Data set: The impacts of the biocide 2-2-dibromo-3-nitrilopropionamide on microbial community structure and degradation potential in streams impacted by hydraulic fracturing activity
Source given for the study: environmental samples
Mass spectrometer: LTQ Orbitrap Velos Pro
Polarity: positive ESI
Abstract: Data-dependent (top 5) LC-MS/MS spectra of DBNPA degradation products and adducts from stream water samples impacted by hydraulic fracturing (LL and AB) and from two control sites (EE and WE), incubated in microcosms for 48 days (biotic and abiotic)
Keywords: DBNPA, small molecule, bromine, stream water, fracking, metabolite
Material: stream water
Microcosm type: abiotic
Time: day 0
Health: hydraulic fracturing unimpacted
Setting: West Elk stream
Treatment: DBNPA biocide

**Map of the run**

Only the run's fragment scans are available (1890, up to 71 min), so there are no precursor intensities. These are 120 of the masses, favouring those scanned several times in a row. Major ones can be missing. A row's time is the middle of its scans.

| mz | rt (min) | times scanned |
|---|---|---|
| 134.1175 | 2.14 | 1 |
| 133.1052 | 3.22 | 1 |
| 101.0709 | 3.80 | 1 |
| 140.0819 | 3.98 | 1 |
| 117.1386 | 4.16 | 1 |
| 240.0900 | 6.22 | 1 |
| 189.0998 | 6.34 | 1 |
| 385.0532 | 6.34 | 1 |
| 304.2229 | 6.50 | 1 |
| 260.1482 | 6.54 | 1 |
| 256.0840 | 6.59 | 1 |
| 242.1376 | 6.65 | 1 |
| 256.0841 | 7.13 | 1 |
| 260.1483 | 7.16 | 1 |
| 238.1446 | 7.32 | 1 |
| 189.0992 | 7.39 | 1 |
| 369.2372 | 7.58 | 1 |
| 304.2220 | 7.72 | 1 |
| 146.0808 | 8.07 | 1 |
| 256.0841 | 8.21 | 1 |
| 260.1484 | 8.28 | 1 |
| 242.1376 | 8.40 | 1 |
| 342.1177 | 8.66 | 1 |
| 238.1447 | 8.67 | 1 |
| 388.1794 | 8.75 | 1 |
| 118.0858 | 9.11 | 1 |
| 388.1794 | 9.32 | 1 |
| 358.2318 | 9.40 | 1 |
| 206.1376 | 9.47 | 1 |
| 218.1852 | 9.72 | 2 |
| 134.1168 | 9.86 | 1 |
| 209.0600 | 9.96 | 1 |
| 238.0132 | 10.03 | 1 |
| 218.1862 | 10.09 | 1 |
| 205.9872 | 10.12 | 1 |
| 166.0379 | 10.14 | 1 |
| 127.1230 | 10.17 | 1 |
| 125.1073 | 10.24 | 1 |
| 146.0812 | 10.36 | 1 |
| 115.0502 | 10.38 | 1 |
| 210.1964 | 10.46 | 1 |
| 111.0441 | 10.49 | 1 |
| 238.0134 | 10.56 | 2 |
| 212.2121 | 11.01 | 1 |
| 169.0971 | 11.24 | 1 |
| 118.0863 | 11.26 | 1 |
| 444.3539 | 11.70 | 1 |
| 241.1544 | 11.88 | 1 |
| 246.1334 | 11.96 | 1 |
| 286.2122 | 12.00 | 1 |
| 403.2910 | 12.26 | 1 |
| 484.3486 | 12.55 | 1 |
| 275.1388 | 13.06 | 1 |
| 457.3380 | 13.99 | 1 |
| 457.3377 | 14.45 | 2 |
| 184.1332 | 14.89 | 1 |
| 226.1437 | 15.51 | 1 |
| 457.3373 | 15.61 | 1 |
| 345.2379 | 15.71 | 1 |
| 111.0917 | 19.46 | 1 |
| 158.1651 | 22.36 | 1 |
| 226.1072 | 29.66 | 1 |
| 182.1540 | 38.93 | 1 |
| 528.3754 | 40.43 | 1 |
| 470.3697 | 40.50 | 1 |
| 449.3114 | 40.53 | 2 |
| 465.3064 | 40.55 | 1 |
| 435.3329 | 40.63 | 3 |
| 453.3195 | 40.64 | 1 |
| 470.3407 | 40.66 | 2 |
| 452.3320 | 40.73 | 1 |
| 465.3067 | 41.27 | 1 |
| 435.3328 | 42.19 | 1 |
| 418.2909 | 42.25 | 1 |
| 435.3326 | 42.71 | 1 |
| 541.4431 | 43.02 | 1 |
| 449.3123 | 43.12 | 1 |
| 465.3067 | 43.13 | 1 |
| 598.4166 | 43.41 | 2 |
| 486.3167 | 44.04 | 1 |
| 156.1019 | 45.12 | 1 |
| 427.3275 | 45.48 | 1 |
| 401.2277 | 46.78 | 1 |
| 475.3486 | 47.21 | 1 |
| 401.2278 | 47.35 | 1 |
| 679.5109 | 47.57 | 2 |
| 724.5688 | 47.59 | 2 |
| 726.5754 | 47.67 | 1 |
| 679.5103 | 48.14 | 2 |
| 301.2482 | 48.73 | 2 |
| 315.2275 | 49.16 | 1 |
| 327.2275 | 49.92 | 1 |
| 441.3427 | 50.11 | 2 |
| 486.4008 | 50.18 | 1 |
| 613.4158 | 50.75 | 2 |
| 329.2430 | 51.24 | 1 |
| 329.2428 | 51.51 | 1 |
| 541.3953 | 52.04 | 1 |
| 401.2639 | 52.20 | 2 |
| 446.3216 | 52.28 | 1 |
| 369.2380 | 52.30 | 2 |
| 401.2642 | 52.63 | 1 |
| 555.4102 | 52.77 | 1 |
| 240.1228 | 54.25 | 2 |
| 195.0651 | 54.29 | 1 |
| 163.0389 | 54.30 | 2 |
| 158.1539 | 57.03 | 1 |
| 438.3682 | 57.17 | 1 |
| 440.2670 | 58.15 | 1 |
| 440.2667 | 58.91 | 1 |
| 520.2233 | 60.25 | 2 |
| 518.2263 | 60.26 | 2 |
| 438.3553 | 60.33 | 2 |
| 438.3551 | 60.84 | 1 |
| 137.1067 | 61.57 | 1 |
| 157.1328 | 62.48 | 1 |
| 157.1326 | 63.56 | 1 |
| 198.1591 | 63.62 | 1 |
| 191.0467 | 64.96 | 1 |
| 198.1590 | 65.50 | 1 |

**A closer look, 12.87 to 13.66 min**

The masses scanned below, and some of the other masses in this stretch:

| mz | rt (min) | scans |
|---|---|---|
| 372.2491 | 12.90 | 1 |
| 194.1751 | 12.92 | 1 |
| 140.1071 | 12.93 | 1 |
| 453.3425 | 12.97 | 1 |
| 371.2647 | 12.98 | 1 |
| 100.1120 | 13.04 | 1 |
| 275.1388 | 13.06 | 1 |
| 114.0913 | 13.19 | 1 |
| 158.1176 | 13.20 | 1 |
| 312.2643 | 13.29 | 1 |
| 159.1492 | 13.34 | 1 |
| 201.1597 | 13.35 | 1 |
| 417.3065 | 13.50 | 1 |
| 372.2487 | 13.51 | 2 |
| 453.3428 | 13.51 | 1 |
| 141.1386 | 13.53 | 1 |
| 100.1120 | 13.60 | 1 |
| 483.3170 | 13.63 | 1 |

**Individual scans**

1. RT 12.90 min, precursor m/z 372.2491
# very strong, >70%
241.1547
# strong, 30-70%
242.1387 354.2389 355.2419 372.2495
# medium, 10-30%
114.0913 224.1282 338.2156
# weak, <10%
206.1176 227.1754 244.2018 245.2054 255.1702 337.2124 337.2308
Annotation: C18H34N3O5+; most likely C18H33N3O5 as [M+H]+. No structure assigned.
Peak formulas, by exact mass: 114.0913 C6H12NO+ | 224.1282 C12H18NO3+ | 241.1547 C12H21N2O3+ | 242.1387 C12H20NO4+ | 337.2124 C18H29N2O4+ (loss of H2O + NH3) | 354.2389 C18H32N3O4+ (loss of H2O) | 372.2495 precursor

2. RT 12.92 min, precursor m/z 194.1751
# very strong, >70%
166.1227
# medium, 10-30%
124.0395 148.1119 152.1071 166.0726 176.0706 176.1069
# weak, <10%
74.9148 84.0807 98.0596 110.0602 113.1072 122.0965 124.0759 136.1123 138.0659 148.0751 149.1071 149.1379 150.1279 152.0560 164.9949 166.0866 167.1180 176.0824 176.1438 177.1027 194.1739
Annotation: Not annotated.

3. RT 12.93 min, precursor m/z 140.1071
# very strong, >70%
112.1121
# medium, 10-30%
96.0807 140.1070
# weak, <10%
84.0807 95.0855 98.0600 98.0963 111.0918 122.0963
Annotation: Ion formula C8H14NO+; adduct and structure open.
Peak formulas, by exact mass: 96.0807 C6H10N+ (loss of C2H4O) | 112.1121 C7H14N+ (loss of CO) | 140.1070 precursor

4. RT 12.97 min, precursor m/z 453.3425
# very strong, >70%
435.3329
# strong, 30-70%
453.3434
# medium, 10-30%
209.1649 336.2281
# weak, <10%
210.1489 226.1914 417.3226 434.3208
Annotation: Tentatively O=C1CCCCC(=O)NCCCCCCNC(=O)CCCCC(=O)NCCCCCCN1 (C24H44N4O4, [M+H]+). Likely class: Lactams.
Peak formulas, by exact mass: 209.1649 C12H21N2O+ | 226.1914 C12H24N3O+ | 336.2281 C18H30N3O3+ | 435.3329 C24H43N4O3+ (loss of H2O) | 453.3434 precursor
Structure candidates for C24H44N4O4 [M+H]+, most likely first: O=C1CCCCC(=O)NCCCCCCNC(=O)CCCCC(=O)NCCCCCCN1 0.64 | O=C1CCCCCNC(=O)CCCCCNC(=O)CCCCCNC(=O)CCCCCN1 0.08 | none of these 0.28

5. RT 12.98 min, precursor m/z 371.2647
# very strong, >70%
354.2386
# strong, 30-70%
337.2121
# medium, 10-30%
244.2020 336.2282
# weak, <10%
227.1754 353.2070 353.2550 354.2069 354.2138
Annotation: [M+H]+ of C18H34N4O4; a weak lead is N'-[6-[(6-amino-6-oxohexanoyl)amino]hexyl]hexanediamide, NC(=O)CCCCC(=O)NCCCCCCNC(=O)CCCCC(N)=O or something close to it.
Peak formulas, by exact mass: 227.1754 C12H23N2O2+ | 244.2020 C12H26N3O2+ | 336.2282 C18H30N3O3+ (loss of H2O + NH3) | 353.2550 C18H33N4O3+ (loss of H2O) | 354.2386 C18H32N3O4+ (loss of NH3)
Structure candidates for C18H34N4O4 [M+H]+, most likely first: N'-[6-[(6-amino-6-oxohexanoyl)amino]hexyl]hexanediamide, NC(=O)CCCCC(=O)NCCCCCCNC(=O)CCCCC(N)=O 0.39 | none of these 0.61

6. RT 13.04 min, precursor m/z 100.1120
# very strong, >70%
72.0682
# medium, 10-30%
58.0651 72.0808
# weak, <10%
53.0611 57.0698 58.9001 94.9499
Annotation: C6H14N+; most likely C6H13N as [M+H]+. No structure assigned. Much of the strong signal is not assigned to this ion.

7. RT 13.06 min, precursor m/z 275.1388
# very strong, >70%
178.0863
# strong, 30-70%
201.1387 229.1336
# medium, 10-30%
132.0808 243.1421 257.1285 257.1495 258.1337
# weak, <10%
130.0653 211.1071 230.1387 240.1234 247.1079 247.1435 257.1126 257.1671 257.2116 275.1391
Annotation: C15H19N2O3+; most likely C15H18N2O3 as [M+H]+. No structure assigned.
Peak formulas, by exact mass: 132.0808 C9H10N+ | 178.0863 C10H12NO2+ (loss of C5H7NO) | 201.1387 C13H17N2+ (loss of C2H2O3) | 229.1336 C14H17N2O+ (loss of CH2O2) | 257.1285 C15H17N2O2+ (loss of H2O) | 275.1391 precursor

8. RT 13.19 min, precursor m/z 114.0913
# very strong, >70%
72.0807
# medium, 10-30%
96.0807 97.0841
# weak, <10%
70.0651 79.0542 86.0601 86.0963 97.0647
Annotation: Ion formula C6H12NO+; adduct and structure open.
Peak formulas, by exact mass: 72.0807 C4H10N+ (loss of C2H2O) | 79.0542 C6H7+ (loss of H2O + NH3) | 86.0601 C4H8NO+ (loss of C2H4) | 86.0963 C5H12N+ (loss of CO) | 96.0807 C6H10N+ (loss of H2O) | 97.0647 C6H9O+ (loss of NH3)

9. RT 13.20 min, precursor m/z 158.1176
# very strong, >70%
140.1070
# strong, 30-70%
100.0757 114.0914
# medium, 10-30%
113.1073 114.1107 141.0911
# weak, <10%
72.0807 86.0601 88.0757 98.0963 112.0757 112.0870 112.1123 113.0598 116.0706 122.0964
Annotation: C8H16NO2+; most likely C8H15NO2 as [M+H]+. No structure assigned.
Peak formulas, by exact mass: 72.0807 C4H10N+ (loss of C4H6O2) | 100.0757 C5H10NO+ (loss of C3H6O) | 113.0598 C6H9O2+ (loss of C2H7N) | 114.0914 C6H12NO+ (loss of C2H4O) | 140.1070 C8H14NO+ (loss of H2O) | 141.0911 C8H13O2+ (loss of NH3)

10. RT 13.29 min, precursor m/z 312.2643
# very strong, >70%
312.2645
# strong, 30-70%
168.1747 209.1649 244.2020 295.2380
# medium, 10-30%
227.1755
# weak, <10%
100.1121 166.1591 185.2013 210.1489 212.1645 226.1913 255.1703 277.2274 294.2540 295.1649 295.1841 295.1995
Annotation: C17H34N3O2+; most likely C17H33N3O2 as [M+H]+. No structure assigned.
Peak formulas, by exact mass: 100.1121 C6H14N+ | 168.1747 C11H22N+ | 185.2013 C11H25N2+ | 209.1649 C12H21N2O+ | 210.1489 C12H20NO2+ | 212.1645 C12H22NO2+ | 227.1755 C12H23N2O2+ (loss of C5H11N) | 244.2020 C12H26N3O2+ (loss of C5H8) | 277.2274 C17H29N2O+ (loss of H2O + NH3) | 294.2540 C17H32N3O+ (loss of H2O) | 295.2380 C17H31N2O2+ (loss of NH3) | 312.2645 precursor

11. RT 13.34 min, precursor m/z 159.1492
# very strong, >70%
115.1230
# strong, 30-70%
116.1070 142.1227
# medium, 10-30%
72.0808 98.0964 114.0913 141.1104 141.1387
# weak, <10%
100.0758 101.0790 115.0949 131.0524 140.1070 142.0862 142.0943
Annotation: C8H19N2O+; most likely C8H18N2O as [M+H]+. No structure assigned.
Peak formulas, by exact mass: 72.0808 C4H10N+ (loss of C4H9NO) | 98.0964 C6H12N+ (loss of C2H7NO) | 100.0758 C5H10NO+ (loss of C3H9N) | 114.0913 C6H12NO+ (loss of C2H7N) | 115.1230 C6H15N2+ (loss of C2H4O) | 116.1070 C6H14NO+ (loss of C2H5N) | 141.1387 C8H17N2+ (loss of H2O) | 142.1227 C8H16NO+ (loss of NH3)

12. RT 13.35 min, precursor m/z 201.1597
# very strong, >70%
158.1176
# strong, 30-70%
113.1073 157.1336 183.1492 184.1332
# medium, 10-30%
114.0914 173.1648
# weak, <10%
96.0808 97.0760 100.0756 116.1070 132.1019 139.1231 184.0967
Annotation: C10H21N2O2+; most likely C10H20N2O2 as [M+H]+. No structure assigned.
Peak formulas, by exact mass: 97.0760 C5H9N2+ | 113.1073 C6H13N2+ (loss of C4H8O2) | 114.0914 C6H12NO+ (loss of C4H9NO) | 132.1019 C6H14NO2+ (loss of C4H7N) | 139.1231 C8H15N2+ (loss of C2H6O2) | 157.1336 C8H17N2O+ (loss of C2H4O) | 158.1176 C8H16NO2+ (loss of C2H5N) | 173.1648 C9H21N2O+ (loss of CO) | 183.1492 C10H19N2O+ (loss of H2O) | 184.1332 C10H18NO2+ (loss of NH3)

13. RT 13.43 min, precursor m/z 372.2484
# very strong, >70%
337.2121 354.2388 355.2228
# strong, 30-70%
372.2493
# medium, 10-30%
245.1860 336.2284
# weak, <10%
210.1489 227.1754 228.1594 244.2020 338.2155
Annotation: C18H34N3O5+; most likely C18H33N3O5 as [M+H]+. No structure assigned.
Peak formulas, by exact mass: 210.1489 C12H20NO2+ | 227.1754 C12H23N2O2+ | 228.1594 C12H22NO3+ | 245.1860 C12H25N2O3+ | 336.2284 C18H30N3O3+ (loss of 2 H2O) | 337.2121 C18H29N2O4+ (loss of H2O + NH3) | 354.2388 C18H32N3O4+ (loss of H2O) | 355.2228 C18H31N2O5+ (loss of NH3) | 372.2493 precursor

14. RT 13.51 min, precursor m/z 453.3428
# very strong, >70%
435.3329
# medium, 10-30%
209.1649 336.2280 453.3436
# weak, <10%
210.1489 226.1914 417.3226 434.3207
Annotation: Tentatively O=C1CCCCC(=O)NCCCCCCNC(=O)CCCCC(=O)NCCCCCCN1 (C24H44N4O4, [M+H]+). Likely class: Lactams.
Peak formulas, by exact mass: 209.1649 C12H21N2O+ | 226.1914 C12H24N3O+ | 336.2280 C18H30N3O3+ | 435.3329 C24H43N4O3+ (loss of H2O) | 453.3436 precursor
Structure candidates for C24H44N4O4 [M+H]+, most likely first: O=C1CCCCC(=O)NCCCCCCNC(=O)CCCCC(=O)NCCCCCCN1 0.64 | O=C1CCCCCNC(=O)CCCCCNC(=O)CCCCCNC(=O)CCCCCN1 0.08 | none of these 0.28

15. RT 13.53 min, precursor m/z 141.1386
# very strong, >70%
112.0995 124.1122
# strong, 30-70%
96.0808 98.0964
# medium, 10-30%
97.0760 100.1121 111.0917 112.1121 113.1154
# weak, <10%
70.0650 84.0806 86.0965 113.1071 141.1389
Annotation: C8H17N2+; most likely C8H16N2 as [M+H]+. No structure assigned.
Peak formulas, by exact mass: 70.0650 C4H8N+ (loss of C4H9N) | 96.0808 C6H10N+ (loss of C2H7N) | 97.0760 C5H9N2+ (loss of C3H8) | 98.0964 C6H12N+ (loss of C2H5N) | 100.1121 C6H14N+ (loss of C2H3N) | 111.0917 C6H11N2+ (loss of C2H6) | 112.1121 C7H14N+ (loss of CH3N) | 113.1071 C6H13N2+ (loss of C2H4) | 124.1122 C8H14N+ (loss of NH3) | 141.1389 precursor

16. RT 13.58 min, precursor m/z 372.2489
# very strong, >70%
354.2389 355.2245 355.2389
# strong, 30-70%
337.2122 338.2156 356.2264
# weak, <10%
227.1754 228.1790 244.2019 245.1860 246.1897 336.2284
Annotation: Ion formula C18H34N3O5+; adduct and structure open.
Peak formulas, by exact mass: 227.1754 C12H23N2O2+ | 245.1860 C12H25N2O3+ | 336.2284 C18H30N3O3+ (loss of 2 H2O) | 337.2122 C18H29N2O4+ (loss of H2O + NH3) | 354.2389 C18H32N3O4+ (loss of H2O) | 355.2245 C18H31N2O5+ (loss of NH3)

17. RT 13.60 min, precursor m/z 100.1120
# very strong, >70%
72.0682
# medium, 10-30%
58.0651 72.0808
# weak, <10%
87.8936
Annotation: C6H14N+; most likely C6H13N as [M+H]+. No structure assigned. Much of the strong signal is not assigned to this ion.

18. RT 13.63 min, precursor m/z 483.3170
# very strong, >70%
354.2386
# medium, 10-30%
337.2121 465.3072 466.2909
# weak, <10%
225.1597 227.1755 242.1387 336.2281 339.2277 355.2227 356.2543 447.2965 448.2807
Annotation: C24H43N4O6+; most likely C24H42N4O6 as [M+H]+. No structure assigned. Likely class: Carboxylic acids and derivatives.
Peak formulas, by exact mass: 336.2281 C18H30N3O3+ | 337.2121 C18H29N2O4+ | 339.2277 C18H31N2O4+ | 354.2386 C18H32N3O4+ | 447.2965 C24H39N4O4+ (loss of 2 H2O) | 448.2807 C24H38N3O5+ (loss of H2O + NH3) | 465.3072 C24H41N4O5+ (loss of H2O) | 466.2909 C24H40N3O6+ (loss of NH3)

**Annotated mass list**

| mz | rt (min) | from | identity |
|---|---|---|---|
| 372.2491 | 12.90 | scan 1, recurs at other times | probably C18H33N3O5 [M+H]+ (perhaps background, or a peak's tail) |
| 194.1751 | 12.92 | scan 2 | unknown |
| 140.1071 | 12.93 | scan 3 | C8H14NO+ |
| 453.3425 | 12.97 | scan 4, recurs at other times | tentatively O=C1CCCCC(=O)NCCCCCCNC(=O)CCCCC(=O)NCCCCCCN1, C24H44N4O4 [M+H]+, usually a lab contaminant (perhaps background, or a peak's tail) |
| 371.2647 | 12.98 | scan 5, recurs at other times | tentatively N'-[6-[(6-amino-6-oxohexanoyl)amino]hexyl]hexanediamide or an isomer, C18H34N4O4 [M+H]+, usually a lab contaminant (perhaps background, or a peak's tail) |
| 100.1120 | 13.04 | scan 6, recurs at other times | probably C6H13N [M+H]+ (the spectrum may be mixed) (perhaps background, or a peak's tail) |
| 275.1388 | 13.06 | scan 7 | probably C15H18N2O3 [M+H]+ |
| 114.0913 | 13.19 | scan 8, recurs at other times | C6H12NO+ (perhaps background, or a peak's tail) |
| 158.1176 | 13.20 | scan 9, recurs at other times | probably C8H15NO2 [M+H]+ (perhaps background, or a peak's tail) |
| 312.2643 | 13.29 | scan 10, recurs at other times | probably C17H33N3O2 [M+H]+ (perhaps background, or a peak's tail) |
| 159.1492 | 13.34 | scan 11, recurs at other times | probably C8H18N2O [M+H]+ (perhaps background, or a peak's tail) |
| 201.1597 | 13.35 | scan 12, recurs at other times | probably C10H20N2O2 [M+H]+ (perhaps background, or a peak's tail) |
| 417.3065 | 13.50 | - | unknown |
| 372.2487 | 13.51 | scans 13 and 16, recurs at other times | probably C18H33N3O5 [M+H]+ (perhaps background, or a peak's tail) |
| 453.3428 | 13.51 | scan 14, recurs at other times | tentatively O=C1CCCCC(=O)NCCCCCCNC(=O)CCCCC(=O)NCCCCCCN1, C24H44N4O4 [M+H]+, usually a lab contaminant (perhaps background, or a peak's tail) |
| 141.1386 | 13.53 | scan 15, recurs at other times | probably C8H16N2 [M+H]+ (perhaps background, or a peak's tail) |
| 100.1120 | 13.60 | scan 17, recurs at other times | probably C6H13N [M+H]+ (the spectrum may be mixed) (perhaps background, or a peak's tail) |
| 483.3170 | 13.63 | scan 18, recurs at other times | probably C24H42N4O6 [M+H]+ (perhaps background, or a peak's tail) |